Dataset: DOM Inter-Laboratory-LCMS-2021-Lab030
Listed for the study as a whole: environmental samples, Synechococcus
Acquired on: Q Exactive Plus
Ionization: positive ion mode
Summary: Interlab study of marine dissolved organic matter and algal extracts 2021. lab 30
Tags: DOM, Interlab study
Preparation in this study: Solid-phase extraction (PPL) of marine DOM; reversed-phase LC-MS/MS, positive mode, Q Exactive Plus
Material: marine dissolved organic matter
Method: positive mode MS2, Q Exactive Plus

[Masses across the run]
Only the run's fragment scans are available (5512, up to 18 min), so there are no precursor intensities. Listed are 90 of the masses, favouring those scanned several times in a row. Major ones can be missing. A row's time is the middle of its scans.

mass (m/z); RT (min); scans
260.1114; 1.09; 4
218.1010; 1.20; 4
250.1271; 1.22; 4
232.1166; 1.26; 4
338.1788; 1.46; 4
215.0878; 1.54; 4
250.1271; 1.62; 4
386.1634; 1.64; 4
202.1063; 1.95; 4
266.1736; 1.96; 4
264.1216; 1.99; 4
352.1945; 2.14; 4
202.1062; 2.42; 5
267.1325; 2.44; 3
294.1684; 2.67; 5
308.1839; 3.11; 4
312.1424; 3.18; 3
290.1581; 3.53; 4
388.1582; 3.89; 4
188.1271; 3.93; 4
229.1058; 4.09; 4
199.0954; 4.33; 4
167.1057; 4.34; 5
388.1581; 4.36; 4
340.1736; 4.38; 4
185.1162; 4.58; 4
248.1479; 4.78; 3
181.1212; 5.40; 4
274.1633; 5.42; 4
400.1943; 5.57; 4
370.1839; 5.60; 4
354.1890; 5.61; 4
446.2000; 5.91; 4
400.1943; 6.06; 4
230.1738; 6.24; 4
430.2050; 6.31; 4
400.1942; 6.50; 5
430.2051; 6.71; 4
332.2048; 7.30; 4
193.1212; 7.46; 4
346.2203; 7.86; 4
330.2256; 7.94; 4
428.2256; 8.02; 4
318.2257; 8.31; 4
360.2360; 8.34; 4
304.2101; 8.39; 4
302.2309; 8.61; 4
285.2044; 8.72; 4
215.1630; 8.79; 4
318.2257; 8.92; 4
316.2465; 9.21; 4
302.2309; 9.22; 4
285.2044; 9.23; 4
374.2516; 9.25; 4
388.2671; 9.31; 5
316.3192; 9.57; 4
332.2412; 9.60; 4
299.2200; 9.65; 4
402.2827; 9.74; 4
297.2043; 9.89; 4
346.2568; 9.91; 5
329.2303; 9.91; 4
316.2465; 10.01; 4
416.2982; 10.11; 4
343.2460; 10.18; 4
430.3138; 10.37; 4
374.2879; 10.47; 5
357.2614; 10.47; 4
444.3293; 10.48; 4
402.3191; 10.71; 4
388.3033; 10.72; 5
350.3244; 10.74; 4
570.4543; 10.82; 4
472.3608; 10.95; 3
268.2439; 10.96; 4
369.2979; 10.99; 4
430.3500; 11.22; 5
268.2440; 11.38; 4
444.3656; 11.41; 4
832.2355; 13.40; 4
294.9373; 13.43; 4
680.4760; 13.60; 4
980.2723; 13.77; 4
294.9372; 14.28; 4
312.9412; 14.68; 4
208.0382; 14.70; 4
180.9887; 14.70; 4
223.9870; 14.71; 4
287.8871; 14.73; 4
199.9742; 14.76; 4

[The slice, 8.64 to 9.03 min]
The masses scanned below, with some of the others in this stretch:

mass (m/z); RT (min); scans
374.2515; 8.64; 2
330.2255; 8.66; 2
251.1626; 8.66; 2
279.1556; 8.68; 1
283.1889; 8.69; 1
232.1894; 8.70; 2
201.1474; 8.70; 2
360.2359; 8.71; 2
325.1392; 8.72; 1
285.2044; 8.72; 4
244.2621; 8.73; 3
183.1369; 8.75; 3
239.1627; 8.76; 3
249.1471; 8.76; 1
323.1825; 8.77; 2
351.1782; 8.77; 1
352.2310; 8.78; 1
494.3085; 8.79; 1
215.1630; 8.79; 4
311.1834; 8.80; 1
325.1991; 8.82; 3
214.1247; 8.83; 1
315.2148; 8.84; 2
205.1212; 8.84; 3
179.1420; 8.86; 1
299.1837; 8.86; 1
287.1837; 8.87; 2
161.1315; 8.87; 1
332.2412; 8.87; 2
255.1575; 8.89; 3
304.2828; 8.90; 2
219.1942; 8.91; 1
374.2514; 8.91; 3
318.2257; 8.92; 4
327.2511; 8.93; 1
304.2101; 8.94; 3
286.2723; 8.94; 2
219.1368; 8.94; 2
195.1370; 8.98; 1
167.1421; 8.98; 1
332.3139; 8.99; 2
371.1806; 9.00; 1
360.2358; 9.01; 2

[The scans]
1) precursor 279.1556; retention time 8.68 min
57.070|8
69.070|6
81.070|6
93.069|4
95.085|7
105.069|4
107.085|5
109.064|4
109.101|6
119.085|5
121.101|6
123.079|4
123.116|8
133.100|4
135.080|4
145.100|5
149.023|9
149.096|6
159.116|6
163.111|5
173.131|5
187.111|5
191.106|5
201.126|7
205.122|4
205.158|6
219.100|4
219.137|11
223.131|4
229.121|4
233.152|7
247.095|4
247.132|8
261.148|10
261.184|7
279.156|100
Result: Likely formula C14H24O4 ([M+Na]+, ion C14H24NaO4+). This ion alone may not settle the call.
Peaks:
- 279.156 = C14H24NaO4+ precursor
- 223.131 = C13H19O3+
- 219.137 = C14H19O2+
- 205.158 = C14H21O+
- 205.122 = C13H17O2+
- 201.126 = C14H17O+
- 191.106 = C12H15O2+
- 187.111 = C13H15O+
- 173.131 = C13H17+
- 163.111 = C11H15O+
- 159.116 = C12H15+
- 149.096 = C10H13O+
- 145.100 = C11H13+
- 135.080 = C9H11O+
- 133.100 = C10H13+
- 123.116 = C9H15+
- 123.079 = C8H11O+
- 121.101 = C9H13+
- 119.085 = C9H11+
- 109.101 = C8H13+
- 109.064 = C7H9O+
- 107.085 = C8H11+
- 105.069 = C8H9+
- 95.085 = C7H11+
- 93.069 = C7H9+
- 81.070 = C6H9+
- 69.070 = C5H9+
- 57.070 = C4H9+

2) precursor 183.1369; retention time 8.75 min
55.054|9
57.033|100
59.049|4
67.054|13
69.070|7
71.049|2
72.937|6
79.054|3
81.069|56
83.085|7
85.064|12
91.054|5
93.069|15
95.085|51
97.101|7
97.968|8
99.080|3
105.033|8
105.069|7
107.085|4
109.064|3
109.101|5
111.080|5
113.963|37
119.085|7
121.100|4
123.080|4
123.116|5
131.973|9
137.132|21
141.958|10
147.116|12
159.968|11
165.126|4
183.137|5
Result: Composition C11H19O2+; not identified further. May be an in-source fragment.
Peaks:
- 183.137 = C11H19O2+ precursor
- 147.116 = C11H15+ (loss of 2 H2O)
- 137.132 = C10H17+ (loss of CH2O2)
- 123.116 = C9H15+ (loss of C2H4O2)
- 119.085 = C9H11+
- 111.080 = C7H11O+ (loss of C4H8O)
- 109.101 = C8H13+ (loss of C3H6O2)
- 107.085 = C8H11+ (loss of C3H8O2)
- 105.069 = C8H9+
- 97.101 = C7H13+ (loss of C4H6O2)
- 95.085 = C7H11+ (loss of C4H8O2)
- 93.069 = C7H9+ (loss of C4H10O2)
- 91.054 = C7H7+
- 85.064 = C5H9O+ (loss of C6H10O)
- 83.085 = C6H11+
- 81.069 = C6H9+
- 69.070 = C5H9+
- 67.054 = C5H7+
- 57.033 = C3H5O+
- 55.054 = C4H7+

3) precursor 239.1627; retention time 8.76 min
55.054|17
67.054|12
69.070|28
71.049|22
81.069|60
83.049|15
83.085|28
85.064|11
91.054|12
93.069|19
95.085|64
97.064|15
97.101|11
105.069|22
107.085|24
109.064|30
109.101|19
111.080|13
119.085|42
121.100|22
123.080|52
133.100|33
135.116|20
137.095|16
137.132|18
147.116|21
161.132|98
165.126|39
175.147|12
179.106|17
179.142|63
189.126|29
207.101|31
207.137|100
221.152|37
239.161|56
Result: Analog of Methyl jasmonate (CCC=CCC1C(=O)CCC1CC(=O)OC); mass difference +14.0157, +CH2. So [M+H]+ of C14H22O3. Probably one more CH2 (methylated form or homolog); the site is not known. The link is tentative.
Peaks:
- 239.161 = C14H23O3+ precursor
- 221.152 = C14H21O2+ (loss of H2O)
- 207.137 = C13H19O2+ (loss of CH4O)
- 189.126 = C13H17O+
- 179.142 = C12H19O+ (loss of C2H4O2)
- 179.106 = C11H15O2+ (loss of C3H8O)
- 175.147 = C13H19+ (loss of CH2O2 + H2O)
- 165.126 = C11H17O+ (loss of C3H6O2)
- 161.132 = C12H17+ (loss of C2H6O3)
- 147.116 = C11H15+ (loss of C3H8O3)
- 137.132 = C10H17+
- 137.095 = C9H13O+
- 135.116 = C10H15+
- 133.100 = C10H13+
- 123.080 = C8H11O+
- 121.100 = C9H13+
- 119.085 = C9H11+
- 111.080 = C7H11O+
- 109.101 = C8H13+
- 109.064 = C7H9O+
- 107.085 = C8H11+
- 105.069 = C8H9+
- 97.101 = C7H13+
- 97.064 = C6H9O+
- 95.085 = C7H11+
- 93.069 = C7H9+
- 91.054 = C7H7+
- 85.064 = C5H9O+
- 83.085 = C6H11+
- 83.049 = C5H7O+
- 81.069 = C6H9+
- 71.049 = C4H7O+
- 69.070 = C5H9+
- 67.054 = C5H7+
- 55.054 = C4H7+

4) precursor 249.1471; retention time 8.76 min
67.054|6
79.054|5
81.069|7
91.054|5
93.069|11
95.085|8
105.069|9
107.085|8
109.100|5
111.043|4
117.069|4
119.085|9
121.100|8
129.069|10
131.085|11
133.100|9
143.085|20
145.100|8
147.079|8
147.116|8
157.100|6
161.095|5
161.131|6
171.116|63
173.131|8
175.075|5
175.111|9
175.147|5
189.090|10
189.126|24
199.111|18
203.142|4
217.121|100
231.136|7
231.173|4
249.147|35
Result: Composition C15H21O3+; not identified further.
Peaks:
- 249.147 = C15H21O3+ precursor
- 231.136 = C15H19O2+ (loss of H2O)
- 217.121 = C14H17O2+ (loss of CH4O)
- 203.142 = C14H19O+ (loss of CH2O2)
- 199.111 = C14H15O+
- 189.126 = C13H17O+ (loss of C2H4O2)
- 189.090 = C12H13O2+ (loss of C3H8O)
- 175.147 = C13H19+ (loss of C2H2O3)
- 175.111 = C12H15O+ (loss of C3H6O2)
- 175.075 = C11H11O2+ (loss of C4H10O)
- 173.131 = C13H17+ (loss of C2H4O3)
- 171.116 = C13H15+ (loss of C2H6O3)
- 161.131 = C12H17+ (loss of C3H4O3)
- 161.095 = C11H13O+ (loss of C4H8O2)
- 157.100 = C12H13+ (loss of C3H8O3)
- 147.116 = C11H15+
- 147.079 = C10H11O+
- 145.100 = C11H13+
- 143.085 = C11H11+
- 133.100 = C10H13+
- 131.085 = C10H11+
- 129.069 = C10H9+
- 121.100 = C9H13+
- 119.085 = C9H11+
- 117.069 = C9H9+
- 111.043 = C6H7O2+
- 109.100 = C8H13+
- 107.085 = C8H11+
- 105.069 = C8H9+
- 95.085 = C7H11+
- 93.069 = C7H9+
- 91.054 = C7H7+
- 81.069 = C6H9+
- 79.054 = C6H7+
- 67.054 = C5H7+

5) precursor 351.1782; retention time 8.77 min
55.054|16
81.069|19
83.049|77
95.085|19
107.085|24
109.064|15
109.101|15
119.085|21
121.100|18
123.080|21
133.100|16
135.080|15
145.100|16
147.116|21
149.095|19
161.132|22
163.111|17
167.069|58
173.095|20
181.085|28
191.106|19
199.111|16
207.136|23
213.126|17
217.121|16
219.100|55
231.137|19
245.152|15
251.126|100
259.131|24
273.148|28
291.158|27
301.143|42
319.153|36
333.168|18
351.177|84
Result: Composition C19H27O6+; not identified further.
Peaks:
- 351.177 = C19H27O6+ precursor
- 333.168 = C19H25O5+ (loss of H2O)
- 319.153 = C18H23O5+ (loss of CH4O)
- 301.143 = C18H21O4+
- 273.148 = C17H21O3+ (loss of C2H6O3)
- 259.131 = C16H19O3+ (loss of C3H8O3)
- 251.126 = C14H19O4+
- 245.152 = C16H21O2+
- 231.137 = C15H19O2+
- 219.100 = C13H15O3+
- 217.121 = C14H17O2+
- 213.126 = C15H17O+
- 207.136 = C13H19O2+
- 199.111 = C14H15O+
- 191.106 = C12H15O2+
- 181.085 = C10H13O3+
- 173.095 = C12H13O+
- 167.069 = C9H11O3+
- 163.111 = C11H15O+
- 161.132 = C12H17+
- 149.095 = C10H13O+
- 147.116 = C11H15+
- 145.100 = C11H13+
- 135.080 = C9H11O+
- 133.100 = C10H13+
- 123.080 = C8H11O+
- 121.100 = C9H13+
- 119.085 = C9H11+
- 109.101 = C8H13+
- 109.064 = C7H9O+
- 107.085 = C8H11+
- 95.085 = C7H11+
- 83.049 = C5H7O+
- 81.069 = C6H9+
- 55.054 = C4H7+

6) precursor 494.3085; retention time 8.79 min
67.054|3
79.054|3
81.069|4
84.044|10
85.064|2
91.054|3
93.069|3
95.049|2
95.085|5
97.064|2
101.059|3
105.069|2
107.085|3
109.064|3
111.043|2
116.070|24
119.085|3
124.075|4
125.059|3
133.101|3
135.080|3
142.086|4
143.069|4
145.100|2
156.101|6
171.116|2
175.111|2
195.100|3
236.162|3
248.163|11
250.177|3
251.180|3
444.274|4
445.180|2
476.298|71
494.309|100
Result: Composition C27H44NO7+; not identified further.
Peaks:
- 494.309 = C27H44NO7+ precursor
- 476.298 = C27H42NO6+ (loss of H2O)
- 248.163 = C15H22NO2+
- 156.101 = C8H14NO2+
- 143.069 = C7H11O3+
- 142.086 = C7H12NO2+
- 133.101 = C10H13+
- 125.059 = C7H9O2+
- 124.075 = C7H10NO+
- 119.085 = C9H11+
- 116.070 = C5H10NO2+
- 109.064 = C7H9O+
- 107.085 = C8H11+
- 95.085 = C7H11+
- 93.069 = C7H9+
- 84.044 = C4H6NO+
- 81.069 = C6H9+

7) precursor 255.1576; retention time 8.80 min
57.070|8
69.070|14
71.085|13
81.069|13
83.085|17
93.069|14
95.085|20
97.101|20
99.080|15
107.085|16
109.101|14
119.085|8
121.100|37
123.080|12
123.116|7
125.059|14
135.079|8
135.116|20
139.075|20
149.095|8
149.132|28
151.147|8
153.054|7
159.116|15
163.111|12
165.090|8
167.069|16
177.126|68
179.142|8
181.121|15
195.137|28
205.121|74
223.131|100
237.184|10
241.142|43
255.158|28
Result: Composition C14H23O4+; not identified further.
Peaks:
- 255.158 = C14H23O4+ precursor
- 241.142 = C13H21O4+ (loss of CH2)
- 223.131 = C13H19O3+ (loss of CH4O)
- 205.121 = C13H17O2+
- 195.137 = C12H19O2+ (loss of C2H4O2)
- 181.121 = C11H17O2+ (loss of C3H6O2)
- 179.142 = C12H19O+ (loss of C2H4O3)
- 177.126 = C12H17O+ (loss of C2H6O3)
- 167.069 = C9H11O3+ (loss of C5H12O)
- 165.090 = C10H13O2+ (loss of C4H10O2)
- 163.111 = C11H15O+ (loss of C3H8O3)
- 159.116 = C12H15+
- 153.054 = C8H9O3+
- 151.147 = C11H19+
- 149.132 = C11H17+
- 149.095 = C10H13O+
- 139.075 = C8H11O2+
- 135.116 = C10H15+
- 135.079 = C9H11O+
- 125.059 = C7H9O2+
- 123.116 = C9H15+
- 123.080 = C8H11O+
- 121.100 = C9H13+
- 119.085 = C9H11+
- 109.101 = C8H13+
- 107.085 = C8H11+
- 99.080 = C6H11O+
- 97.101 = C7H13+
- 95.085 = C7H11+
- 93.069 = C7H9+
- 83.085 = C6H11+
- 81.069 = C6H9+
- 71.085 = C5H11+
- 69.070 = C5H9+
- 57.070 = C4H9+

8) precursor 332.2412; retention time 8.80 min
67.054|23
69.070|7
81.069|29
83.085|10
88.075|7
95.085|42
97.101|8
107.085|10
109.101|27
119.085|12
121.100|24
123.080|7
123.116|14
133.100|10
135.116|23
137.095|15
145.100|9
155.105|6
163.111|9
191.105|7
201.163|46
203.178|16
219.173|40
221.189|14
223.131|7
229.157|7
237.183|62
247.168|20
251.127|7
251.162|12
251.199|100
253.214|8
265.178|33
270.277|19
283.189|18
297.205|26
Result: Likely formula C17H30O5 ([M+NH4]+, ion C17H34NO5+).
Peaks:
- 297.205 = C17H29O4+ (loss of H2O + NH3)
- 283.189 = C16H27O4+
- 265.178 = C16H25O3+
- 253.214 = C16H29O2+ (loss of CH5NO3)
- 251.199 = C16H27O2+
- 251.162 = C15H23O3+
- 247.168 = C16H23O2+
- 237.183 = C15H25O2+
- 229.157 = C16H21O+
- 221.189 = C15H25O+
- 219.173 = C15H23O+
- 203.178 = C15H23+
- 201.163 = C15H21+
- 163.111 = C11H15O+
- 155.105 = C9H15O2+
- 145.100 = C11H13+
- 137.095 = C9H13O+
- 135.116 = C10H15+
- 133.100 = C10H13+
- 123.116 = C9H15+
- 123.080 = C8H11O+
- 121.100 = C9H13+
- 119.085 = C9H11+
- 109.101 = C8H13+
- 107.085 = C8H11+
- 97.101 = C7H13+
- 95.085 = C7H11+
- 83.085 = C6H11+
- 81.069 = C6H9+
- 69.070 = C5H9+
- 67.054 = C5H7+

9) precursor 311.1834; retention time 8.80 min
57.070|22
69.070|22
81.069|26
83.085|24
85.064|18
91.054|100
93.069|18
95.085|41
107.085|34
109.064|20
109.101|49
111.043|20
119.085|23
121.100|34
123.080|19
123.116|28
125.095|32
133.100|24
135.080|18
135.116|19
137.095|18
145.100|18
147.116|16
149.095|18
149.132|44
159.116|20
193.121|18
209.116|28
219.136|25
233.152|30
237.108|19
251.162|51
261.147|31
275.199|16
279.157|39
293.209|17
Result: Composition C17H27O5+; not identified further. This ion alone may not settle the call.
Peaks:
- 279.157 = C16H23O4+ (loss of CH4O)
- 261.147 = C16H21O3+
- 251.162 = C15H23O3+ (loss of C2H4O2)
- 233.152 = C15H21O2+ (loss of C2H6O3)
- 219.136 = C14H19O2+ (loss of C3H8O3)
- 209.116 = C12H17O3+
- 193.121 = C12H17O2+
- 159.116 = C12H15+
- 149.132 = C11H17+
- 149.095 = C10H13O+
- 147.116 = C11H15+
- 145.100 = C11H13+
- 137.095 = C9H13O+
- 135.116 = C10H15+
- 135.080 = C9H11O+
- 133.100 = C10H13+
- 125.095 = C8H13O+
- 123.116 = C9H15+
- 123.080 = C8H11O+
- 121.100 = C9H13+
- 119.085 = C9H11+
- 111.043 = C6H7O2+
- 109.101 = C8H13+
- 109.064 = C7H9O+
- 107.085 = C8H11+
- 95.085 = C7H11+
- 93.069 = C7H9+
- 91.054 = C7H7+
- 85.064 = C5H9O+
- 83.085 = C6H11+
- 81.069 = C6H9+
- 69.070 = C5H9+
- 57.070 = C4H9+

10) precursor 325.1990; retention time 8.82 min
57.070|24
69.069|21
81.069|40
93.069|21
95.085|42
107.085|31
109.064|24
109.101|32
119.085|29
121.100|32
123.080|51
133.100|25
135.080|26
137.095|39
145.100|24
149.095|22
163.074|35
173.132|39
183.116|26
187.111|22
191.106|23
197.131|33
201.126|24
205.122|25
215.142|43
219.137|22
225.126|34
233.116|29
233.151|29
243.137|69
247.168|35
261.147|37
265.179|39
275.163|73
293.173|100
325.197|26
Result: Likely formula C18H28O5 ([M+H]+, ion C18H29O5+).
Structure candidates for C18H28O5 [M+H]+, most likely first:
- COC(=O)CCCCc1oc(CCCCC(=O)OC)c(C)c1C: 0.13
- COC(=O)CCC1C(=O)CCC2C(C)(C(=O)OC)CCCC12C: 0.04
- not listed: 0.83
Peaks:
- 325.197 = C18H29O5+ precursor
- 293.173 = C17H25O4+ (loss of CH4O)
- 275.163 = C17H23O3+
- 265.179 = C16H25O3+ (loss of C2H4O2)
- 261.147 = C16H21O3+
- 247.168 = C16H23O2+ (loss of C2H6O3)
- 243.137 = C16H19O2+
- 233.151 = C15H21O2+ (loss of C3H8O3)
- 225.126 = C16H17O+
- 219.137 = C14H19O2+
- 215.142 = C15H19O+
- 205.122 = C13H17O2+
- 197.131 = C15H17+
- 191.106 = C12H15O2+
- 173.132 = C13H17+
- 163.074 = C10H11O2+
- 149.095 = C10H13O+
- 145.100 = C11H13+
- 137.095 = C9H13O+
- 135.080 = C9H11O+
- 133.100 = C10H13+
- 123.080 = C8H11O+
- 121.100 = C9H13+
- 119.085 = C9H11+
- 109.101 = C8H13+
- 109.064 = C7H9O+
- 107.085 = C8H11+
- 95.085 = C7H11+
- 93.069 = C7H9+
- 81.069 = C6H9+
- 69.069 = C5H9+
- 57.070 = C4H9+

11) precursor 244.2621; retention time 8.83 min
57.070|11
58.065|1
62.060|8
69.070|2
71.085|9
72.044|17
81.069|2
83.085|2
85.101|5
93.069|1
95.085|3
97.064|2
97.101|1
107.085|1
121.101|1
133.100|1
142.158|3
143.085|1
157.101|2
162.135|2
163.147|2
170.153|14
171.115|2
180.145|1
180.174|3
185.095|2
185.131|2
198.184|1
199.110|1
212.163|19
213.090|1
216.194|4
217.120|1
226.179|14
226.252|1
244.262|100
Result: Tentative composition C15H34NO+.

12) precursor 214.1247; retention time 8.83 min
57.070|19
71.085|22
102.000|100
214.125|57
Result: [M+H]+ of C11H19NOS: Octhilinone, CCCCCCCCn1sccc1=O.
Structure candidates for C11H19NOS [M+H]+, most likely first:
- Octhilinone, CCCCCCCCn1sccc1=O: 0.97
- not listed: 0.03
Peaks:
- 214.125 = C11H20NOS+ precursor
- 102.000 = C3H4NOS+
- 71.085 = C5H11+ (*CCCCC)
- 57.070 = C4H9+ (*CCCC)

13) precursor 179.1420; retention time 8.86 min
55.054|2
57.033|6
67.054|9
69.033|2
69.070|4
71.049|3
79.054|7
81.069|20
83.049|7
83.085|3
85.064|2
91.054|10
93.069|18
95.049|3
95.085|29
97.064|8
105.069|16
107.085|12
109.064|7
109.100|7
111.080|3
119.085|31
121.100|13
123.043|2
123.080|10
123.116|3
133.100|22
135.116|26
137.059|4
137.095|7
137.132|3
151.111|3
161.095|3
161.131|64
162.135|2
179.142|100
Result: Composition C12H19O+; not identified further.
Peaks:
- 179.142 = C12H19O+ precursor
- 161.131 = C12H17+ (loss of H2O)
- 151.111 = C10H15O+ (loss of C2H4)
- 137.132 = C10H17+ (loss of C2H2O)
- 137.095 = C9H13O+ (loss of C3H6)
- 135.116 = C10H15+ (loss of C2H4O)
- 133.100 = C10H13+ (loss of C2H6O)
- 123.116 = C9H15+ (loss of C3H4O)
- 123.080 = C8H11O+ (loss of C4H8)
- 121.100 = C9H13+ (loss of C3H6O)
- 119.085 = C9H11+ (loss of C3H8O)
- 111.080 = C7H11O+ (loss of C5H8)
- 109.100 = C8H13+ (loss of C4H6O)
- 109.064 = C7H9O+ (loss of C5H10)
- 107.085 = C8H11+ (loss of C4H8O)
- 105.069 = C8H9+ (loss of C4H10O)
- 97.064 = C6H9O+ (loss of C6H10)
- 95.085 = C7H11+ (loss of C5H8O)
- 95.049 = C6H7O+ (loss of C6H12)
- 93.069 = C7H9+ (loss of C5H10O)
- 91.054 = C7H7+ (loss of C5H12O)
- 83.085 = C6H11+ (loss of C6H8O)
- 83.049 = C5H7O+ (loss of C7H12)
- 81.069 = C6H9+ (loss of C6H10O)
- 79.054 = C6H7+
- 71.049 = C4H7O+
- 69.070 = C5H9+
- 67.054 = C5H7+
- 57.033 = C3H5O+

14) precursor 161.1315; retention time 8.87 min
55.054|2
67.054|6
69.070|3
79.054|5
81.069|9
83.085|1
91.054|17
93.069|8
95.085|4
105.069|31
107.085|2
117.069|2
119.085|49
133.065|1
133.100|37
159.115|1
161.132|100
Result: Composition C12H17+; not identified further.
Peaks:
- 161.132 = C12H17+ precursor
- 133.100 = C10H13+ (loss of C2H4)
- 119.085 = C9H11+ (loss of C3H6)
- 107.085 = C8H11+ (loss of C4H6)
- 105.069 = C8H9+ (loss of C4H8)
- 95.085 = C7H11+ (loss of C5H6)
- 93.069 = C7H9+ (loss of C5H8)
- 91.054 = C7H7+ (loss of C5H10)
- 81.069 = C6H9+ (loss of C6H8)
- 79.054 = C6H7+ (loss of C6H10)
- 69.070 = C5H9+ (loss of C7H8)
- 67.054 = C5H7+ (loss of C7H10)

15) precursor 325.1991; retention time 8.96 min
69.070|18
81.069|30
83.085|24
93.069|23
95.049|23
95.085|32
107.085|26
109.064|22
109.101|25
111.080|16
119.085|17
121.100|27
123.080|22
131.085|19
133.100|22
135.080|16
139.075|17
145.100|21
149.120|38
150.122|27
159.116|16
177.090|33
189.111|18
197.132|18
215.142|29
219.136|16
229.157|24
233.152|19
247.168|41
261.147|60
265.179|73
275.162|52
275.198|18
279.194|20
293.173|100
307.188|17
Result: Composition C18H29O5+; not identified further.
Peaks:
- 307.188 = C18H27O4+ (loss of H2O)
- 293.173 = C17H25O4+ (loss of CH4O)
- 279.194 = C17H27O3+ (loss of CH2O2)
- 275.162 = C17H23O3+
- 265.179 = C16H25O3+ (loss of C2H4O2)
- 261.147 = C16H21O3+
- 247.168 = C16H23O2+ (loss of C2H6O3)
- 233.152 = C15H21O2+ (loss of C3H8O3)
- 229.157 = C16H21O+
- 219.136 = C14H19O2+
- 215.142 = C15H19O+
- 197.132 = C15H17+
- 189.111 = C9H17O4+
- 177.090 = C11H13O2+
- 159.116 = C12H15+
- 145.100 = C11H13+
- 139.075 = C8H11O2+
- 135.080 = C9H11O+
- 133.100 = C10H13+
- 131.085 = C10H11+
- 123.080 = C8H11O+
- 121.100 = C9H13+
- 119.085 = C9H11+
- 111.080 = C7H11O+
- 109.101 = C8H13+
- 109.064 = C7H9O+
- 107.085 = C8H11+
- 95.085 = C7H11+
- 95.049 = C6H7O+
- 93.069 = C7H9+
- 83.085 = C6H11+
- 81.069 = C6H9+
- 69.070 = C5H9+

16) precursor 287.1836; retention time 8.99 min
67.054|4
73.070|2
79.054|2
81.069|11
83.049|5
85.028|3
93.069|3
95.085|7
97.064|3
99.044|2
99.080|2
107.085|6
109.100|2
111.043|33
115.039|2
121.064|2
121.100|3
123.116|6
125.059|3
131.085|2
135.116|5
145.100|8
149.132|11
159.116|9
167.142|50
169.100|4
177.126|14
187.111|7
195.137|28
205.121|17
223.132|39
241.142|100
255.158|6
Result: Likely formula C15H26O5 ([M+H]+, ion C15H27O5+).
Peaks:
- 255.158 = C14H23O4+ (loss of CH4O)
- 241.142 = C13H21O4+ (loss of C2H6O)
- 223.132 = C13H19O3+
- 205.121 = C13H17O2+
- 195.137 = C12H19O2+ (loss of C3H8O3)
- 187.111 = C13H15O+
- 177.126 = C12H17O+
- 167.142 = C11H19O+
- 159.116 = C12H15+
- 149.132 = C11H17+
- 145.100 = C11H13+
- 135.116 = C10H15+
- 123.116 = C9H15+
- 111.043 = C6H7O2+
- 107.085 = C8H11+
- 95.085 = C7H11+
- 83.049 = C5H7O+
- 81.069 = C6H9+
- 67.054 = C5H7+

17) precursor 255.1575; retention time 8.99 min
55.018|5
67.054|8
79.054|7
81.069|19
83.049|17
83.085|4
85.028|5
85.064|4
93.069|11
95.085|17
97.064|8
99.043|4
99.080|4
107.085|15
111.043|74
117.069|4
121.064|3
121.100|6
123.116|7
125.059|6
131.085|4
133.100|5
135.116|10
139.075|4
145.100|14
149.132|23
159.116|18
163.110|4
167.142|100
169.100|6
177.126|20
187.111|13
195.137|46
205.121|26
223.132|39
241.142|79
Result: Composition C14H23O4+; not identified further. May be an in-source fragment.
Peaks:
- 241.142 = C13H21O4+ (loss of CH2)
- 223.132 = C13H19O3+ (loss of CH4O)
- 205.121 = C13H17O2+
- 195.137 = C12H19O2+ (loss of C2H4O2)
- 187.111 = C13H15O+
- 177.126 = C12H17O+ (loss of C2H6O3)
- 169.100 = C13H13+
- 167.142 = C11H19O+ (loss of C3H4O3)
- 163.110 = C11H15O+ (loss of C3H8O3)
- 159.116 = C12H15+
- 149.132 = C11H17+
- 145.100 = C11H13+
- 135.116 = C10H15+
- 133.100 = C10H13+
- 125.059 = C7H9O2+
- 123.116 = C9H15+
- 121.100 = C9H13+
- 111.043 = C6H7O2+
- 107.085 = C8H11+
- 99.043 = C5H7O2+
- 97.064 = C6H9O+
- 95.085 = C7H11+
- 93.069 = C7H9+
- 85.064 = C5H9O+
- 85.028 = C4H5O2+
- 83.049 = C5H7O+
- 81.069 = C6H9+
- 79.054 = C6H7+
- 67.054 = C5H7+
- 55.018 = C3H3O+

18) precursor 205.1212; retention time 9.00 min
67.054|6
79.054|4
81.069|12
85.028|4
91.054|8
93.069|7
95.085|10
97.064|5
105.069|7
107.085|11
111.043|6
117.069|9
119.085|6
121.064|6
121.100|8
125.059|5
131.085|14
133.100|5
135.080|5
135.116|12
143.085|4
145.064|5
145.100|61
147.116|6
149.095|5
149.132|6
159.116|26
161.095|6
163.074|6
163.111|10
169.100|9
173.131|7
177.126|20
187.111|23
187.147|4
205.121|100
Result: Composition C13H17O2+; not identified further. May be an in-source fragment.
Peaks:
- 205.121 = C13H17O2+ precursor
- 187.111 = C13H15O+ (loss of H2O)
- 177.126 = C12H17O+ (loss of CO)
- 169.100 = C13H13+ (loss of 2 H2O)
- 163.111 = C11H15O+ (loss of C2H2O)
- 163.074 = C10H11O2+ (loss of C3H6)
- 161.095 = C11H13O+ (loss of C2H4O)
- 159.116 = C12H15+ (loss of CH2O2)
- 149.132 = C11H17+ (loss of C2O2)
- 149.095 = C10H13O+ (loss of C3H4O)
- 147.116 = C11H15+ (loss of C2H2O2)
- 145.100 = C11H13+ (loss of C2H4O2)
- 145.064 = C10H9O+ (loss of C3H8O)
- 143.085 = C11H11+ (loss of C2H6O2)
- 135.116 = C10H15+ (loss of C3H2O2)
- 135.080 = C9H11O+ (loss of C4H6O)
- 133.100 = C10H13+ (loss of C3H4O2)
- 131.085 = C10H11+ (loss of C3H6O2)
- 125.059 = C7H9O2+ (loss of C6H8)
- 121.100 = C9H13+ (loss of C4H4O2)
- 121.064 = C8H9O+ (loss of C5H8O)
- 119.085 = C9H11+ (loss of C4H6O2)
- 117.069 = C9H9+ (loss of C4H8O2)
- 111.043 = C6H7O2+ (loss of C7H10)
- 107.085 = C8H11+ (loss of C5H6O2)
- 105.069 = C8H9+
- 97.064 = C6H9O+
- 95.085 = C7H11+
- 93.069 = C7H9+
- 91.054 = C7H7+
- 85.028 = C4H5O2+
- 81.069 = C6H9+
- 79.054 = C6H7+
- 67.054 = C5H7+

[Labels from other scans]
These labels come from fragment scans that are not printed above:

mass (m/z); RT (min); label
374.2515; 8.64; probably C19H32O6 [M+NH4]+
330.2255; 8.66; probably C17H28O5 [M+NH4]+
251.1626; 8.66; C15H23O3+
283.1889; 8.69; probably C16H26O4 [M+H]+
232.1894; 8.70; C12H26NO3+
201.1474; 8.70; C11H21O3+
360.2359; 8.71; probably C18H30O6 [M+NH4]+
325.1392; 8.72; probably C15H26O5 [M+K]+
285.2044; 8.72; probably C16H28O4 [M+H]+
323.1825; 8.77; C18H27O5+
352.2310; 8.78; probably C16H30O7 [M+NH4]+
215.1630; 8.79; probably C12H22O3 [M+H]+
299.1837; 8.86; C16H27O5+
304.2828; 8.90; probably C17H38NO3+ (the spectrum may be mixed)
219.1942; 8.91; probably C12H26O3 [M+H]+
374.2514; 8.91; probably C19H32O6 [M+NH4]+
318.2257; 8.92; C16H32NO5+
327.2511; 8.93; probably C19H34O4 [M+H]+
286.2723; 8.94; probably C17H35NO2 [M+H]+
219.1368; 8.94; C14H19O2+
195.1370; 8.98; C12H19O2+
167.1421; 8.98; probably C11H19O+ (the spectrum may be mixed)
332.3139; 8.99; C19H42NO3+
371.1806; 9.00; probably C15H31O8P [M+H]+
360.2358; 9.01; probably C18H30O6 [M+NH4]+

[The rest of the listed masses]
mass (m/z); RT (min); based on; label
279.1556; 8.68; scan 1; probably C14H24O4 [M+Na]+
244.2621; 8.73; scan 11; tentatively C15H34NO+
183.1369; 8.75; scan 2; C11H19O2+
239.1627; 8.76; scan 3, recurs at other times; probably C14H22O3 [M+H]+ (perhaps background, or a peak's tail)
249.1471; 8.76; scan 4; C15H21O3+
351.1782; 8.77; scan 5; C19H27O6+
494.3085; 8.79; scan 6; C27H44NO7+
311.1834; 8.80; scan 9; probably C17H27O5+
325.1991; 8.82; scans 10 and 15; probably C18H28O5 [M+H]+
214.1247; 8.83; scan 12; Octhilinone, C11H19NOS [M+H]+, usually a lab contaminant
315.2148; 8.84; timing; probably [M+H]+ of the molecule that gives 332.2412 (C17H30O5)
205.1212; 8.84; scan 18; C13H17O2+
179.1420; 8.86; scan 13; C12H19O+
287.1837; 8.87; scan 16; probably C15H26O5 [M+H]+
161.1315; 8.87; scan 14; C12H17+
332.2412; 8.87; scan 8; probably C17H30O5 [M+NH4]+
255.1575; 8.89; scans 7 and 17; C14H23O4+
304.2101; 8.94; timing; probably [M+NH4]+ of the molecule that gives 287.1837 (C15H26O5)

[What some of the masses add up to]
- At 8.87 min, 2 masses probably come from one molecule, C15H26O5: 287.1837 [M+H]+ and 304.2101 [M+NH4]+.
- At 8.87 min, 2 masses probably come from one molecule, C17H30O5: 332.2412 [M+NH4]+ and 315.2148 [M+H]+.